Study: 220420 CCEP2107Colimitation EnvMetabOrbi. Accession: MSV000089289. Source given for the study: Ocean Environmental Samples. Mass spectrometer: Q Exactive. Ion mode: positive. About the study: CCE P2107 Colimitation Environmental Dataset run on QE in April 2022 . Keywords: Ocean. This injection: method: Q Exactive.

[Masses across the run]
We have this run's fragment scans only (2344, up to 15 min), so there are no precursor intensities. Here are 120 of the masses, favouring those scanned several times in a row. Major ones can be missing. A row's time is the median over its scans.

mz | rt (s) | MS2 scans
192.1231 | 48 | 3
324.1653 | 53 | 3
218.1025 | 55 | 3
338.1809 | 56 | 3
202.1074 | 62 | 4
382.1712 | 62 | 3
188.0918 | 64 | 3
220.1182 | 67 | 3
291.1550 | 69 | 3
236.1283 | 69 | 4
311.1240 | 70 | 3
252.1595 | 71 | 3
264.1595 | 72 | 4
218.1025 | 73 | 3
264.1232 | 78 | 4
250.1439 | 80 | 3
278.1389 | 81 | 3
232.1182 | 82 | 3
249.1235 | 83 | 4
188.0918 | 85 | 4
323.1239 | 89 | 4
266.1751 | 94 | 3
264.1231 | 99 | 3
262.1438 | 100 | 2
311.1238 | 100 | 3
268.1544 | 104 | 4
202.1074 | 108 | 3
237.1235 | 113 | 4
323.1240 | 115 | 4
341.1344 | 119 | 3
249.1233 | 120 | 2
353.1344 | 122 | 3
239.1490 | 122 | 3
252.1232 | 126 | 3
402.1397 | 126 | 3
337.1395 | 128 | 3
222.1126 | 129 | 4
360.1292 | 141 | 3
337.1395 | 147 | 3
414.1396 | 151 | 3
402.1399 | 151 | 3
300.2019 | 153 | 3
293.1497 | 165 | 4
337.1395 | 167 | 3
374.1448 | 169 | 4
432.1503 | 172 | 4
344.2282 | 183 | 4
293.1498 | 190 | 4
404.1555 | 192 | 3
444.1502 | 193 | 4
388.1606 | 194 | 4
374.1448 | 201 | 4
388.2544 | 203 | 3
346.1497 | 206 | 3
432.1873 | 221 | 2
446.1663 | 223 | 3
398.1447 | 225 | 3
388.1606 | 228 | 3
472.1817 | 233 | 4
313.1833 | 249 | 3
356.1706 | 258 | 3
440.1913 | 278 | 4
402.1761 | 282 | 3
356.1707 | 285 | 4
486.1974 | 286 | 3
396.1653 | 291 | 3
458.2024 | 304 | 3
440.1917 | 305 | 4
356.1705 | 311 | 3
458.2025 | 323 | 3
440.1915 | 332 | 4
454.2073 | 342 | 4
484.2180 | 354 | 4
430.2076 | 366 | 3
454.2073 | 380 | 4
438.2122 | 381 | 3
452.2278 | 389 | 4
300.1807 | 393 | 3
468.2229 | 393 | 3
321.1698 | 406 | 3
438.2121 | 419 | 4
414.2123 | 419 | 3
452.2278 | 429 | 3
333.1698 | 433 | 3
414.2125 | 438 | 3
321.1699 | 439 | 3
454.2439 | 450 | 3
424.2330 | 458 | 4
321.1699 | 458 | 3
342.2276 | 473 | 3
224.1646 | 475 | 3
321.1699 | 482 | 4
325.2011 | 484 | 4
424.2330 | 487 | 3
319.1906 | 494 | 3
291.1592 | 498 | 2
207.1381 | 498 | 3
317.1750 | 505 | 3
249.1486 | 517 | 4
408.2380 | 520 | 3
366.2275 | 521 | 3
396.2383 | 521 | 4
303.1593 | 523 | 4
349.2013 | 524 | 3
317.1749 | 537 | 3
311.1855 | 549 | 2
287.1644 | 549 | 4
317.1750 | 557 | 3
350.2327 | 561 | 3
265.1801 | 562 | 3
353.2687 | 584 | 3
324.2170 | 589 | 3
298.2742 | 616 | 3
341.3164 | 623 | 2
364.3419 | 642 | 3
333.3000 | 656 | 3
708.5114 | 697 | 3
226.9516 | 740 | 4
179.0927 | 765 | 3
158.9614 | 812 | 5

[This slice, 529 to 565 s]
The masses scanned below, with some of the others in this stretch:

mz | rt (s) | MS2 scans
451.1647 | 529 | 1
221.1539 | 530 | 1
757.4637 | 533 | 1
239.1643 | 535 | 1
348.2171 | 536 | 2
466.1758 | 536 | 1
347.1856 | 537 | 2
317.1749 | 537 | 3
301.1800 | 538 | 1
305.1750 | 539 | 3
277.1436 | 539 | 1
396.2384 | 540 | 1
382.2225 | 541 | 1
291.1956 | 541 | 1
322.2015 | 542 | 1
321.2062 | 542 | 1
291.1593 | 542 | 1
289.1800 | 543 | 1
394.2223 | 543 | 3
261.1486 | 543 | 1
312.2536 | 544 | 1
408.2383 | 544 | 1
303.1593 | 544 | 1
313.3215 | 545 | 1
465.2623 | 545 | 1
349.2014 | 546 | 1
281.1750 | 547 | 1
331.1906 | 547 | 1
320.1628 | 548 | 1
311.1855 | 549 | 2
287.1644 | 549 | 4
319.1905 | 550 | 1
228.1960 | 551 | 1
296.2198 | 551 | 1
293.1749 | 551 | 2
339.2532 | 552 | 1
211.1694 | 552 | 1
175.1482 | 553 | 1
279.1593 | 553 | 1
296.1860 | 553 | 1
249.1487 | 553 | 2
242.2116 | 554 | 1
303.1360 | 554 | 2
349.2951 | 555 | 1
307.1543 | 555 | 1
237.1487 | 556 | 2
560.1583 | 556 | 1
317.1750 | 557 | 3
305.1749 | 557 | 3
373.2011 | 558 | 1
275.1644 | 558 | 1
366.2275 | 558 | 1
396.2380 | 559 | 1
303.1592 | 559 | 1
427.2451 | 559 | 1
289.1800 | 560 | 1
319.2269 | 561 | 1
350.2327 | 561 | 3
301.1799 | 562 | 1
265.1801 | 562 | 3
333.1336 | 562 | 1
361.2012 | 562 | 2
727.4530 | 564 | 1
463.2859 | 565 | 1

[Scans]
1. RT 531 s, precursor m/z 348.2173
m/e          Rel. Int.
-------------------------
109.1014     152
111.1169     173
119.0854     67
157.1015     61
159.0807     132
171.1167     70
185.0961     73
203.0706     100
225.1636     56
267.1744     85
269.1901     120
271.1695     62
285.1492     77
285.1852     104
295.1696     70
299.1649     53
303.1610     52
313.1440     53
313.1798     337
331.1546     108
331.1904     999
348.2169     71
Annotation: Likely formula C20H26O4 ([M+NH4]+, ion C20H30NO4+). Confidence 0.98.
Peaks: 109.1014 C8H13+; 111.1169 C8H15+; 119.0854 C9H11+; 157.1015 C12H13+; 159.0807 C11H11O+; 171.1167 C13H15+; 185.0961 C13H13O+; 203.0706 C12H11O3+; 225.1636 C17H21+; 267.1744 C19H23O+; 269.1901 C19H25O+; 271.1695 C18H23O2+; 285.1492 C18H21O3+; 285.1852 C19H25O2+; 295.1696 C20H23O2+; 299.1649 C19H23O3+; 313.1798 C20H25O3+; 331.1904 C20H27O4+; 348.2169 precursor

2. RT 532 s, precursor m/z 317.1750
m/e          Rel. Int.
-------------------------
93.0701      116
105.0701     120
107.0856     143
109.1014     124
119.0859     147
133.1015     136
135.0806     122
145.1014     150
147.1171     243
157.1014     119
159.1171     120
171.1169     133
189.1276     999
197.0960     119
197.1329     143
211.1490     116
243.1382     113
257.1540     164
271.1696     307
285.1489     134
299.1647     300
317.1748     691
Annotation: Composition C19H25O4+; not identified further. Confidence 1.00.
Peaks: 93.0701 C7H9+; 105.0701 C8H9+; 107.0856 C8H11+; 109.1014 C8H13+; 119.0859 C9H11+; 147.1171 C11H15+; 157.1014 C12H13+; 159.1171 C12H15+; 171.1169 C13H15+; 189.1276 C13H17O+; 197.0960 C14H13O+; 197.1329 C15H17+; 211.1490 C16H19+; 243.1382 C16H19O2+; 257.1540 C17H21O2+; 271.1696 C18H23O2+; 285.1489 C18H21O3+; 299.1647 C19H23O3+; 317.1748 precursor

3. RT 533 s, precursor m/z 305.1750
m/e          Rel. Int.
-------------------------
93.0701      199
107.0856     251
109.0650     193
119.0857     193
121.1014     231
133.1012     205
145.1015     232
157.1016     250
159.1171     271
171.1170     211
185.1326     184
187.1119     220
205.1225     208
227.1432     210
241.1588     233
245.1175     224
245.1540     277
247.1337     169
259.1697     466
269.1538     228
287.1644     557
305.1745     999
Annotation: Composition C18H25O4+; not identified further. Confidence 1.00.
Peaks: 93.0701 C7H9+; 107.0856 C8H11+; 109.0650 C7H9O+; 119.0857 C9H11+; 157.1016 C12H13+; 159.1171 C12H15+; 171.1170 C13H15+; 185.1326 C14H17+; 187.1119 C13H15O+; 205.1225 C13H17O2+; 227.1432 C16H19O+; 241.1588 C17H21O+; 245.1175 C15H17O3+; 245.1540 C16H21O2+; 247.1337 C15H19O3+; 259.1697 C17H23O2+; 269.1538 C18H21O2+; 287.1644 C18H23O3+; 305.1745 precursor

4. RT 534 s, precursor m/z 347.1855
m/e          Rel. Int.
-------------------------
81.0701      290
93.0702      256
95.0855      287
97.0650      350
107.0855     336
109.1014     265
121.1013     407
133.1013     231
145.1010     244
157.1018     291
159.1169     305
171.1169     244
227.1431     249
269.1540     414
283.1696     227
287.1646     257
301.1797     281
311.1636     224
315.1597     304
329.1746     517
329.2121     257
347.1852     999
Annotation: Composition C20H27O5+; not identified further. Confidence 1.00.
Peaks: 81.0701 C6H9+; 93.0702 C7H9+; 95.0855 C7H11+; 97.0650 C6H9O+; 107.0855 C8H11+; 109.1014 C8H13+; 157.1018 C12H13+; 159.1169 C12H15+; 171.1169 C13H15+; 227.1431 C16H19O+; 269.1540 C18H21O2+; 283.1696 C19H23O2+; 287.1646 C18H23O3+; 301.1797 C19H25O3+; 311.1636 C20H23O3+; 315.1597 C19H23O4+; 329.1746 C20H25O4+; 347.1852 precursor

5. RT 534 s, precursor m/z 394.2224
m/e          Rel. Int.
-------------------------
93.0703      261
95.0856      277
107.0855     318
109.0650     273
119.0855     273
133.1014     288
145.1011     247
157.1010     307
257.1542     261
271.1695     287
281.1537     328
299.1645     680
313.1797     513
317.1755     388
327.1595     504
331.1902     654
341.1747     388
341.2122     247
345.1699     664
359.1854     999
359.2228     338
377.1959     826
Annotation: Likely formula C21H28O6 ([M+NH4]+, ion C21H32NO6+). Confidence 0.94.
Peaks: 93.0703 C7H9+; 95.0856 C7H11+; 107.0855 C8H11+; 109.0650 C7H9O+; 119.0855 C9H11+; 157.1010 C12H13+; 257.1542 C17H21O2+; 271.1695 C18H23O2+; 281.1537 C19H21O2+; 299.1645 C19H23O3+; 313.1797 C20H25O3+; 317.1755 C19H25O4+; 327.1595 C20H23O4+; 331.1902 C20H27O4+; 341.1747 C21H25O4+; 345.1699 C20H25O5+; 359.1854 C21H27O5+; 377.1959 C21H29O6+

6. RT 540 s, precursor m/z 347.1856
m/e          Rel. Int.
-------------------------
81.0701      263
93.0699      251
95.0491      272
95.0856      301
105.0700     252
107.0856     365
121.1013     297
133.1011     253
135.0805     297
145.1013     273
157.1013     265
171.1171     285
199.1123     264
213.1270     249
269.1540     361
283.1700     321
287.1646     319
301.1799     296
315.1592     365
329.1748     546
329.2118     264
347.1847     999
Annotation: Composition C20H27O5+; not identified further. Confidence 1.00.
Peaks: 81.0701 C6H9+; 93.0699 C7H9+; 95.0491 C6H7O+; 95.0856 C7H11+; 105.0700 C8H9+; 107.0856 C8H11+; 157.1013 C12H13+; 171.1171 C13H15+; 199.1123 C14H15O+; 213.1270 C15H17O+; 269.1540 C18H21O2+; 283.1700 C19H23O2+; 287.1646 C18H23O3+; 301.1799 C19H25O3+; 315.1592 C19H23O4+; 329.1748 C20H25O4+; 347.1847 precursor

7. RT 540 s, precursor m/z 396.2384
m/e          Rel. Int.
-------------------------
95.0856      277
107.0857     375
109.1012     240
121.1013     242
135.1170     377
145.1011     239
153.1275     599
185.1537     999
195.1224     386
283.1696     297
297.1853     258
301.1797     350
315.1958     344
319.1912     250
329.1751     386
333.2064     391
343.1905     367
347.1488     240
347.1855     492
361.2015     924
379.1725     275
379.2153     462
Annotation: Likely formula C21H30O6 ([M+NH4]+, ion C21H34NO6+). Confidence 0.96.
Peaks: 95.0856 C7H11+; 107.0857 C8H11+; 109.1012 C8H13+; 135.1170 C10H15+; 153.1275 C10H17O+; 185.1537 C11H21O2+; 195.1224 C8H19O5+; 283.1696 C19H23O2+; 297.1853 C20H25O2+; 301.1797 C19H25O3+; 315.1958 C20H27O3+; 319.1912 C19H27O4+; 329.1751 C20H25O4+; 333.2064 C20H29O4+; 343.1905 C21H27O4+; 347.1855 C20H27O5+; 361.2015 C21H29O5+

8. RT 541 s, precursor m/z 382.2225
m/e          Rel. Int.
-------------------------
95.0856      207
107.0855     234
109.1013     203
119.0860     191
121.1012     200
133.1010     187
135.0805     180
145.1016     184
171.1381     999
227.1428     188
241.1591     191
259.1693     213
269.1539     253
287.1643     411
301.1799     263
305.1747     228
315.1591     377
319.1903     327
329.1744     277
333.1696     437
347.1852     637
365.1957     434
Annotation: Likely formula C20H28O6 ([M+NH4]+, ion C20H32NO6+). Confidence 0.95.
Peaks: 95.0856 C7H11+; 107.0855 C8H11+; 109.1013 C8H13+; 119.0860 C9H11+; 171.1381 C10H19O2+; 241.1591 C17H21O+; 259.1693 C17H23O2+; 269.1539 C18H21O2+; 287.1643 C18H23O3+; 301.1799 C19H25O3+; 305.1747 C18H25O4+; 315.1591 C19H23O4+; 319.1903 C19H27O4+; 329.1744 C20H25O4+; 333.1696 C19H25O5+; 347.1852 C20H27O5+; 365.1957 C20H29O6+

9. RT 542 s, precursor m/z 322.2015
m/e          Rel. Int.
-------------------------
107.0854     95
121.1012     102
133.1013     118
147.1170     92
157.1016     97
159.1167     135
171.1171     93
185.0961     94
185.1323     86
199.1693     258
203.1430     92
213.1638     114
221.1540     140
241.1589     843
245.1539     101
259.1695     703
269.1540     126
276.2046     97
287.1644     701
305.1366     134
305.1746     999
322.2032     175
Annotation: Likely formula C18H24O4 ([M+NH4]+, ion C18H28NO4+). Confidence 0.98.
Chance of each structure for C18H24O4 [M+NH4]+: C=C1CCC(C2CC(=O)OC2=O)C(=O)CCC2C1CC2(C)C: 12%; CC(C)=C1C(=O)OC2CCC3C(=C(C)C)C(=O)OC3CCC12: 4%; something else: 84%
Peaks: 107.0854 C8H11+; 147.1170 C11H15+; 157.1016 C12H13+; 159.1167 C12H15+; 171.1171 C13H15+; 185.1323 C14H17+; 199.1693 C12H23O2+; 203.1430 C14H19O+; 213.1638 C16H21+; 221.1540 C14H21O2+; 241.1589 C17H21O+; 245.1539 C16H21O2+; 259.1695 C17H23O2+; 269.1540 C18H21O2+; 287.1644 C18H23O3+; 305.1746 C18H25O4+; 322.2032 precursor

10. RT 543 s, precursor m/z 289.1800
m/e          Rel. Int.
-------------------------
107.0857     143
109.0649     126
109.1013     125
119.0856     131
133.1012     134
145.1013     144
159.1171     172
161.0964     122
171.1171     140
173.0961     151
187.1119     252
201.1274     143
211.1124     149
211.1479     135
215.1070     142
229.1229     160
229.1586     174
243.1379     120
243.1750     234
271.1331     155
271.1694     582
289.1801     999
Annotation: Composition C18H25O3+; not identified further. Confidence 1.00.
Peaks: 107.0857 C8H11+; 109.0649 C7H9O+; 109.1013 C8H13+; 119.0856 C9H11+; 159.1171 C12H15+; 161.0964 C11H13O+; 171.1171 C13H15+; 173.0961 C12H13O+; 187.1119 C13H15O+; 201.1274 C14H17O+; 211.1124 C15H15O+; 211.1479 C16H19+; 215.1070 C14H15O2+; 229.1229 C15H17O2+; 229.1586 C16H21O+; 243.1379 C16H19O2+; 243.1750 C17H23O+; 271.1694 C18H23O2+; 289.1801 precursor

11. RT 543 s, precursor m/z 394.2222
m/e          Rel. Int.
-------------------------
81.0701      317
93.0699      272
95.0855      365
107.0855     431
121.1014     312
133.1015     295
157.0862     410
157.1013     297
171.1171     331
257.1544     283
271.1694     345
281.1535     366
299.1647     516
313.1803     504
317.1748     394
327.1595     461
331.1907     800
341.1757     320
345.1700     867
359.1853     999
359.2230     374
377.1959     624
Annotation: Likely formula C21H28O6 ([M+NH4]+, ion C21H32NO6+). Confidence 0.91.
Peaks: 81.0701 C6H9+; 93.0699 C7H9+; 95.0855 C7H11+; 107.0855 C8H11+; 157.0862 C8H13O3+; 157.1013 C12H13+; 171.1171 C13H15+; 257.1544 C17H21O2+; 271.1694 C18H23O2+; 281.1535 C19H21O2+; 299.1647 C19H23O3+; 313.1803 C20H25O3+; 317.1748 C19H25O4+; 327.1595 C20H23O4+; 331.1907 C20H27O4+; 341.1757 C21H25O4+; 345.1700 C20H25O5+; 359.1853 C21H27O5+; 377.1959 C21H29O6+

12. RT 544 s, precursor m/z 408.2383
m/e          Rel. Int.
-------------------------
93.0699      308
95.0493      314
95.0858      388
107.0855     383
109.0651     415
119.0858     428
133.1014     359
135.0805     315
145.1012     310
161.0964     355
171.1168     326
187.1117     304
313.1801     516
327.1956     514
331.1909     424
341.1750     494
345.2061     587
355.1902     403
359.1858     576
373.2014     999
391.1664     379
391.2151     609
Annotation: Likely formula C22H30O6 ([M+NH4]+, ion C22H34NO6+). Confidence 0.94.
Peaks: 93.0699 C7H9+; 95.0493 C6H7O+; 95.0858 C7H11+; 107.0855 C8H11+; 109.0651 C7H9O+; 119.0858 C9H11+; 161.0964 C11H13O+; 171.1168 C13H15+; 187.1117 C13H15O+; 313.1801 C20H25O3+; 327.1956 C21H27O3+; 331.1909 C20H27O4+; 341.1750 C21H25O4+; 345.2061 C21H29O4+; 355.1902 C22H27O4+; 359.1858 C21H27O5+; 373.2014 C22H29O5+

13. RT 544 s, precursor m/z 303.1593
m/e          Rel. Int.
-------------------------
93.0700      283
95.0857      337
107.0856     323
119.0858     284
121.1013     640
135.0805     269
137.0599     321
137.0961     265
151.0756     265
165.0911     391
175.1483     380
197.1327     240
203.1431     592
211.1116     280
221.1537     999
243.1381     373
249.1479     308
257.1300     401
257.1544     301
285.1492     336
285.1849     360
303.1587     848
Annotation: Composition C18H23O4+; not identified further. Confidence 0.99.
Peaks: 93.0700 C7H9+; 95.0857 C7H11+; 107.0856 C8H11+; 119.0858 C9H11+; 137.0599 C8H9O2+; 137.0961 C9H13O+; 151.0756 C9H11O2+; 165.0911 C10H13O2+; 175.1483 C13H19+; 197.1327 C15H17+; 203.1431 C14H19O+; 211.1116 C15H15O+; 221.1537 C14H21O2+; 243.1381 C16H19O2+; 249.1479 C15H21O3+; 257.1544 C17H21O2+; 285.1492 C18H21O3+; 303.1587 precursor

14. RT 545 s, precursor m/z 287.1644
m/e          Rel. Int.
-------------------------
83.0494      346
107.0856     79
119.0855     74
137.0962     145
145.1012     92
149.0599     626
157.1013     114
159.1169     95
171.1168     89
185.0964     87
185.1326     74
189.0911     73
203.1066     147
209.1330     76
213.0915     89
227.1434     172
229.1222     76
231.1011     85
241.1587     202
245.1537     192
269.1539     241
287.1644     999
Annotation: Composition C18H23O3+; not identified further. Confidence 1.00.
Peaks: 83.0494 C5H7O+; 107.0856 C8H11+; 119.0855 C9H11+; 137.0962 C9H13O+; 149.0599 C9H9O2+; 157.1013 C12H13+; 159.1169 C12H15+; 171.1168 C13H15+; 185.0964 C13H13O+; 185.1326 C14H17+; 189.0911 C12H13O2+; 203.1066 C13H15O2+; 209.1330 C16H17+; 213.0915 C14H13O2+; 227.1434 C16H19O+; 229.1222 C15H17O2+; 231.1011 C14H15O3+; 241.1587 C17H21O+; 245.1537 C16H21O2+; 269.1539 C18H21O2+; 287.1644 precursor

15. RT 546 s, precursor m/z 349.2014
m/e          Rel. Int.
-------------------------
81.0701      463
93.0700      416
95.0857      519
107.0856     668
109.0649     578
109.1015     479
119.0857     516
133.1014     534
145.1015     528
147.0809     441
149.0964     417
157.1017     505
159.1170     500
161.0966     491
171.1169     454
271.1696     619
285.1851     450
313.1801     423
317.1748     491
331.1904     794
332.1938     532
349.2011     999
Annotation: Composition C20H29O5+; not identified further. Confidence 1.00.
Peaks: 81.0701 C6H9+; 93.0700 C7H9+; 95.0857 C7H11+; 107.0856 C8H11+; 109.0649 C7H9O+; 109.1015 C8H13+; 119.0857 C9H11+; 147.0809 C10H11O+; 149.0964 C10H13O+; 157.1017 C12H13+; 159.1170 C12H15+; 161.0966 C11H13O+; 171.1169 C13H15+; 271.1696 C18H23O2+; 285.1851 C19H25O2+; 313.1801 C20H25O3+; 317.1748 C19H25O4+; 331.1904 C20H27O4+; 349.2011 precursor

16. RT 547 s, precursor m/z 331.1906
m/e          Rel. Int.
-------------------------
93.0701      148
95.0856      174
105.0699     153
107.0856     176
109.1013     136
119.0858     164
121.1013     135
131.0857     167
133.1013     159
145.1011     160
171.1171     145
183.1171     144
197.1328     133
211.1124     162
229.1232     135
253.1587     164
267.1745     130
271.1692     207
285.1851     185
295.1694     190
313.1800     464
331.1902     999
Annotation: Composition C20H27O4+; not identified further. Confidence 1.00.
Peaks: 93.0701 C7H9+; 95.0856 C7H11+; 105.0699 C8H9+; 107.0856 C8H11+; 109.1013 C8H13+; 119.0858 C9H11+; 131.0857 C10H11+; 171.1171 C13H15+; 183.1171 C14H15+; 197.1328 C15H17+; 211.1124 C15H15O+; 229.1232 C15H17O2+; 253.1587 C18H21O+; 267.1745 C19H23O+; 271.1692 C18H23O2+; 285.1851 C19H25O2+; 295.1694 C20H23O2+; 313.1800 C20H25O3+; 331.1902 precursor

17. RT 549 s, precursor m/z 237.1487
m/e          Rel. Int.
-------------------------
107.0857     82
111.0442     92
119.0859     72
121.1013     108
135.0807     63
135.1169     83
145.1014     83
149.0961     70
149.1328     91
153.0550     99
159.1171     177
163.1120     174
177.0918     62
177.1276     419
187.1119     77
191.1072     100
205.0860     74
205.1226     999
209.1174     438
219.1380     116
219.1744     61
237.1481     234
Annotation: Composition C14H21O3+; not identified further. Confidence 1.00.
Peaks: 107.0857 C8H11+; 111.0442 C6H7O2+; 119.0859 C9H11+; 135.1169 C10H15+; 149.0961 C10H13O+; 149.1328 C11H17+; 153.0550 C8H9O3+; 159.1171 C12H15+; 163.1120 C11H15O+; 177.0918 C11H13O2+; 177.1276 C12H17O+; 187.1119 C13H15O+; 191.1072 C12H15O2+; 205.1226 C13H17O2+; 209.1174 C12H17O3+; 219.1380 C14H19O2+; 237.1481 precursor

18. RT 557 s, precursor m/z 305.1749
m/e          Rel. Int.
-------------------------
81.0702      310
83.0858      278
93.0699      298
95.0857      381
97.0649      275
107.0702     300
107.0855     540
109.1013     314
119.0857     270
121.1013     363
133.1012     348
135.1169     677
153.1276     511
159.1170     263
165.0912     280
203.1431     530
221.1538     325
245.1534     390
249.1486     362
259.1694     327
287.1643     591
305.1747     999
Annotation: Composition C18H25O4+; not identified further. Confidence 0.97.
Peaks: 81.0702 C6H9+; 83.0858 C6H11+; 93.0699 C7H9+; 95.0857 C7H11+; 97.0649 C6H9O+; 107.0702 C4H11O3+; 107.0855 C8H11+; 109.1013 C8H13+; 119.0857 C9H11+; 135.1169 C10H15+; 153.1276 C10H17O+; 159.1170 C12H15+; 165.0912 C10H13O2+; 203.1431 C14H19O+; 221.1538 C14H21O2+; 245.1534 C16H21O2+; 249.1486 C15H21O3+; 259.1694 C17H23O2+; 287.1643 C18H23O3+; 305.1747 precursor

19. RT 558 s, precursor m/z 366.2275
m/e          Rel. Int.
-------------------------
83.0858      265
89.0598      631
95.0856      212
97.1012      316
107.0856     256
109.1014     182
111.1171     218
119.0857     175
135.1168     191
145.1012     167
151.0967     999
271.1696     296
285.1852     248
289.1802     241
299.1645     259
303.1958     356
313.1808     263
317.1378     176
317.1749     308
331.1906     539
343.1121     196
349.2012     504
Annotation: Likely formula C20H28O5 ([M+NH4]+, ion C20H32NO5+). Confidence 0.96.
Peaks: 83.0858 C6H11+; 95.0856 C7H11+; 97.1012 C7H13+; 107.0856 C8H11+; 109.1014 C8H13+; 111.1171 C8H15+; 119.0857 C9H11+; 135.1168 C10H15+; 151.0967 C6H15O4+; 271.1696 C18H23O2+; 285.1852 C19H25O2+; 289.1802 C18H25O3+; 299.1645 C19H23O3+; 303.1958 C19H27O3+; 313.1808 C20H25O3+; 317.1749 C19H25O4+; 331.1906 C20H27O4+; 349.2012 C20H29O5+

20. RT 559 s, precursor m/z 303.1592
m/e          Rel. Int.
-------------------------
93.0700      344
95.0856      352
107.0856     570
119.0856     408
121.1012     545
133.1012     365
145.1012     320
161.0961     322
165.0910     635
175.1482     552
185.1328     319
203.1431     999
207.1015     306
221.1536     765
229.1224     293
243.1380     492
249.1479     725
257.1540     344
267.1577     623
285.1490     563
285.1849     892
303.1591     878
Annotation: Composition C18H23O4+; not identified further. Confidence 0.99.
Peaks: 93.0700 C7H9+; 95.0856 C7H11+; 107.0856 C8H11+; 119.0856 C9H11+; 161.0961 C11H13O+; 165.0910 C10H13O2+; 175.1482 C13H19+; 185.1328 C14H17+; 203.1431 C14H19O+; 207.1015 C12H15O3+; 221.1536 C14H21O2+; 229.1224 C15H17O2+; 243.1380 C16H19O2+; 249.1479 C15H21O3+; 257.1540 C17H21O2+; 285.1490 C18H21O3+; 303.1591 precursor

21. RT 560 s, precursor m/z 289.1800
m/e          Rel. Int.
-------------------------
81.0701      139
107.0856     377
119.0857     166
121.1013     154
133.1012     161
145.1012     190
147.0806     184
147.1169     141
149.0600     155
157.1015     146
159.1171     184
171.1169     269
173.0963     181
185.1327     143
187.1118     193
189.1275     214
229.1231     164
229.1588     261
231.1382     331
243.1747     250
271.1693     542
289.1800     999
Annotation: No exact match. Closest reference: 3,8,12,16-tetramethyl-7,18-dioxatricyclo[13.3.0.06,8]octadeca-2,11,15-trien-17-one, CC1=CCCC2(C)OC2CCC(C)=CC2OC(=O)C(C)=C2CC1 ([M+H]+ 317.2111), shifted by -28.0313 (-C2H4). 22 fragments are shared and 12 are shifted. Likely C18H24O3, observed as [M+H]+. The link is tentative.
Peaks: 81.0701 C6H9+; 107.0856 C8H11+; 119.0857 C9H11+; 147.0806 C10H11O+; 147.1169 C11H15+; 149.0600 C9H9O2+; 157.1015 C12H13+; 159.1171 C12H15+; 171.1169 C13H15+; 173.0963 C12H13O+; 185.1327 C14H17+; 189.1275 C13H17O+; 229.1588 C16H21O+; 243.1747 C17H23O+; 271.1693 C18H23O2+; 289.1800 precursor

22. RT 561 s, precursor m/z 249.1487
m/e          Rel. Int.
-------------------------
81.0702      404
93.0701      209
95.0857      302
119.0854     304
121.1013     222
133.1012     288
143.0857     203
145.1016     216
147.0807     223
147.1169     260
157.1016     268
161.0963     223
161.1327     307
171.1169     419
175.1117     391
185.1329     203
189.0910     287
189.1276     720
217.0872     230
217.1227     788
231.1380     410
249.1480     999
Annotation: Composition C15H21O3+; not identified further. Confidence 1.00.
Peaks: 81.0702 C6H9+; 93.0701 C7H9+; 95.0857 C7H11+; 119.0854 C9H11+; 143.0857 C11H11+; 147.0807 C10H11O+; 147.1169 C11H15+; 157.1016 C12H13+; 161.0963 C11H13O+; 161.1327 C12H17+; 171.1169 C13H15+; 175.1117 C12H15O+; 185.1329 C14H17+; 189.0910 C12H13O2+; 189.1276 C13H17O+; 217.1227 C14H17O2+; 231.1380 C15H19O2+; 249.1480 precursor

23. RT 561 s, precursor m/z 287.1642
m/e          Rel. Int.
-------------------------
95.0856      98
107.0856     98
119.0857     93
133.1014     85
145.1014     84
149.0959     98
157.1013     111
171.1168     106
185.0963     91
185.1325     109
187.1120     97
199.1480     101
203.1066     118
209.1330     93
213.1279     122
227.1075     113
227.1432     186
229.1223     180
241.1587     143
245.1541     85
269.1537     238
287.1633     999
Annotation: Composition C18H23O3+; not identified further. Confidence 1.00.
Peaks: 95.0856 C7H11+; 107.0856 C8H11+; 119.0857 C9H11+; 149.0959 C10H13O+; 157.1013 C12H13+; 171.1168 C13H15+; 185.0963 C13H13O+; 185.1325 C14H17+; 187.1120 C13H15O+; 199.1480 C15H19+; 203.1066 C13H15O2+; 209.1330 C16H17+; 213.1279 C15H17O+; 227.1075 C15H15O2+; 227.1432 C16H19O+; 229.1223 C15H17O2+; 241.1587 C17H21O+; 245.1541 C16H21O2+; 269.1537 C18H21O2+; 287.1633 precursor

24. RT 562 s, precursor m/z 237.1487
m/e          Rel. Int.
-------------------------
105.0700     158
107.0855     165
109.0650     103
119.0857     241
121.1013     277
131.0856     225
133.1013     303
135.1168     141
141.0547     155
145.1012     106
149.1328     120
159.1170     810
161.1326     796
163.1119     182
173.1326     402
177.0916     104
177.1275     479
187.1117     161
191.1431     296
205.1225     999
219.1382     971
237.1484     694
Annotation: Likely formula C14H20O3 ([M+H]+, ion C14H21O3+). Confidence 0.89.
Peaks: 105.0700 C8H9+; 107.0855 C8H11+; 109.0650 C7H9O+; 119.0857 C9H11+; 131.0856 C10H11+; 135.1168 C10H15+; 141.0547 C7H9O3+; 149.1328 C11H17+; 159.1170 C12H15+; 161.1326 C12H17+; 163.1119 C11H15O+; 173.1326 C13H17+; 177.0916 C11H13O2+; 177.1275 C12H17O+; 187.1117 C13H15O+; 191.1431 C13H19O+; 205.1225 C13H17O2+; 219.1382 C14H19O2+; 237.1484 precursor

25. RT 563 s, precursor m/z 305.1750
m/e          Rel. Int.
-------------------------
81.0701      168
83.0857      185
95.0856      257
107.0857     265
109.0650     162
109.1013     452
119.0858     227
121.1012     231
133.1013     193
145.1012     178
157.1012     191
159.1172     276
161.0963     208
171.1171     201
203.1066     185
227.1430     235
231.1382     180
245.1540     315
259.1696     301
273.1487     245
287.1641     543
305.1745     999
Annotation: Composition C18H25O4+; not identified further. Confidence 1.00.
Peaks: 81.0701 C6H9+; 83.0857 C6H11+; 95.0856 C7H11+; 107.0857 C8H11+; 109.0650 C7H9O+; 109.1013 C8H13+; 119.0858 C9H11+; 157.1012 C12H13+; 159.1172 C12H15+; 161.0963 C11H13O+; 171.1171 C13H15+; 203.1066 C13H15O2+; 227.1430 C16H19O+; 231.1382 C15H19O2+; 245.1540 C16H21O2+; 259.1696 C17H23O2+; 273.1487 C17H21O3+; 287.1641 C18H23O3+; 305.1745 precursor

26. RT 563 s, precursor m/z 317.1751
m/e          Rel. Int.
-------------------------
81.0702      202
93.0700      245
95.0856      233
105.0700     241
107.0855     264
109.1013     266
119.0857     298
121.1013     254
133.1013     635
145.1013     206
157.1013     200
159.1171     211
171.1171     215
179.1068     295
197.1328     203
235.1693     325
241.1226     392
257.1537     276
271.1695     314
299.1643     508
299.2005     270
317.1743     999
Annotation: Composition C19H25O4+; not identified further. Confidence 1.00.
Peaks: 81.0702 C6H9+; 93.0700 C7H9+; 95.0856 C7H11+; 105.0700 C8H9+; 107.0855 C8H11+; 109.1013 C8H13+; 119.0857 C9H11+; 157.1013 C12H13+; 159.1171 C12H15+; 171.1171 C13H15+; 179.1068 C11H15O2+; 197.1328 C15H17+; 235.1693 C15H23O2+; 241.1226 C16H17O2+; 257.1537 C17H21O2+; 271.1695 C18H23O2+; 299.1643 C19H23O3+; 317.1743 precursor

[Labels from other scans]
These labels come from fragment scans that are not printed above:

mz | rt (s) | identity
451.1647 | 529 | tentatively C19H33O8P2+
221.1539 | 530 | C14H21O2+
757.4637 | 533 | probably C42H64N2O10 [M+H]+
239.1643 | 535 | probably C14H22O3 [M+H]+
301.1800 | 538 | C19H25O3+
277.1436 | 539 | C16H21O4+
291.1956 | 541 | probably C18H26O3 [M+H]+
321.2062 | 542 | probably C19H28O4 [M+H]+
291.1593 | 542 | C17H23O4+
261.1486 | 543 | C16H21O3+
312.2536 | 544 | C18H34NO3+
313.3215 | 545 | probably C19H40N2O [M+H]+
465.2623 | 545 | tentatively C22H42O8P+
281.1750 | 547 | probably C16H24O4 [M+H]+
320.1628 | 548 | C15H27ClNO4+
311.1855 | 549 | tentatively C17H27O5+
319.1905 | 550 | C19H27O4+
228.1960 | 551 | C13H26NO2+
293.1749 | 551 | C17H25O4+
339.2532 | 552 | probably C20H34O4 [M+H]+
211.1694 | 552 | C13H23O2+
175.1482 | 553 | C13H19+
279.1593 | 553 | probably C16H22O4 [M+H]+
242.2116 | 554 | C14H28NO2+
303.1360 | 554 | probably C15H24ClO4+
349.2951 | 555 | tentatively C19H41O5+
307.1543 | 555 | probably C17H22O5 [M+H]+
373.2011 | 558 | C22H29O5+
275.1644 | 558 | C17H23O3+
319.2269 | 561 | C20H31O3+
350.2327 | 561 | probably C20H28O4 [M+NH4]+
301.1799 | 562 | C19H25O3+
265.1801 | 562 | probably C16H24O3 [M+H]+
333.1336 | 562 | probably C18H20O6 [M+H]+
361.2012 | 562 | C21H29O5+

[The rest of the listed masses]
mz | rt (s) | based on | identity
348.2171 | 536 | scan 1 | probably C20H26O4 [M+NH4]+
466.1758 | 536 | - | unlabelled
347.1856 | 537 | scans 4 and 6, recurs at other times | C20H27O5+ (perhaps background, or a peak's tail)
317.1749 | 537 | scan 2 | C19H25O4+
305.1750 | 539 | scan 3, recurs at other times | C18H25O4+ (perhaps background, or a peak's tail)
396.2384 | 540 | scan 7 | probably C21H30O6 [M+NH4]+
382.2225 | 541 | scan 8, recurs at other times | probably C20H28O6 [M+NH4]+ (perhaps background, or a peak's tail)
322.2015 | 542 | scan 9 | probably C18H24O4 [M+NH4]+
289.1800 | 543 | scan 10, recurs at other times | C18H25O3+ (perhaps background, or a peak's tail)
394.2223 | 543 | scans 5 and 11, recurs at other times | probably C21H28O6 [M+NH4]+ (perhaps background, or a peak's tail)
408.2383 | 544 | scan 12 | probably C22H30O6 [M+NH4]+
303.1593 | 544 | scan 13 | C18H23O4+
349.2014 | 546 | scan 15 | C20H29O5+
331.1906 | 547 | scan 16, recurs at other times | C20H27O4+ (perhaps background, or a peak's tail)
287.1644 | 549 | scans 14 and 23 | C18H23O3+
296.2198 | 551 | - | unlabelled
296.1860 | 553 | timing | probably [M+NH4]+ of the molecule that gives 279.1593 (C16H22O4)
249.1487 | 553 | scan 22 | C15H21O3+
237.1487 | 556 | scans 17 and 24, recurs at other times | probably C14H20O3 [M+H]+ (perhaps background, or a peak's tail)
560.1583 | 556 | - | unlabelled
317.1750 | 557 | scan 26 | C19H25O4+
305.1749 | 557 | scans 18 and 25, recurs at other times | C18H25O4+ (perhaps background, or a peak's tail)
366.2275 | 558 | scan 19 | probably C20H28O5 [M+NH4]+
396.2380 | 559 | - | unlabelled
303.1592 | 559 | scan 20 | C18H23O4+
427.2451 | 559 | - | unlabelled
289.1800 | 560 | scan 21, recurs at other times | probably C18H24O3 [M+H]+ (perhaps background, or a peak's tail)
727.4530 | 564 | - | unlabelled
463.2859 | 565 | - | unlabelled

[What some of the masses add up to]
- At 553 s, 2 masses probably come from one molecule, C16H22O4: 279.1593 [M+H]+ and 296.1860 [M+NH4]+.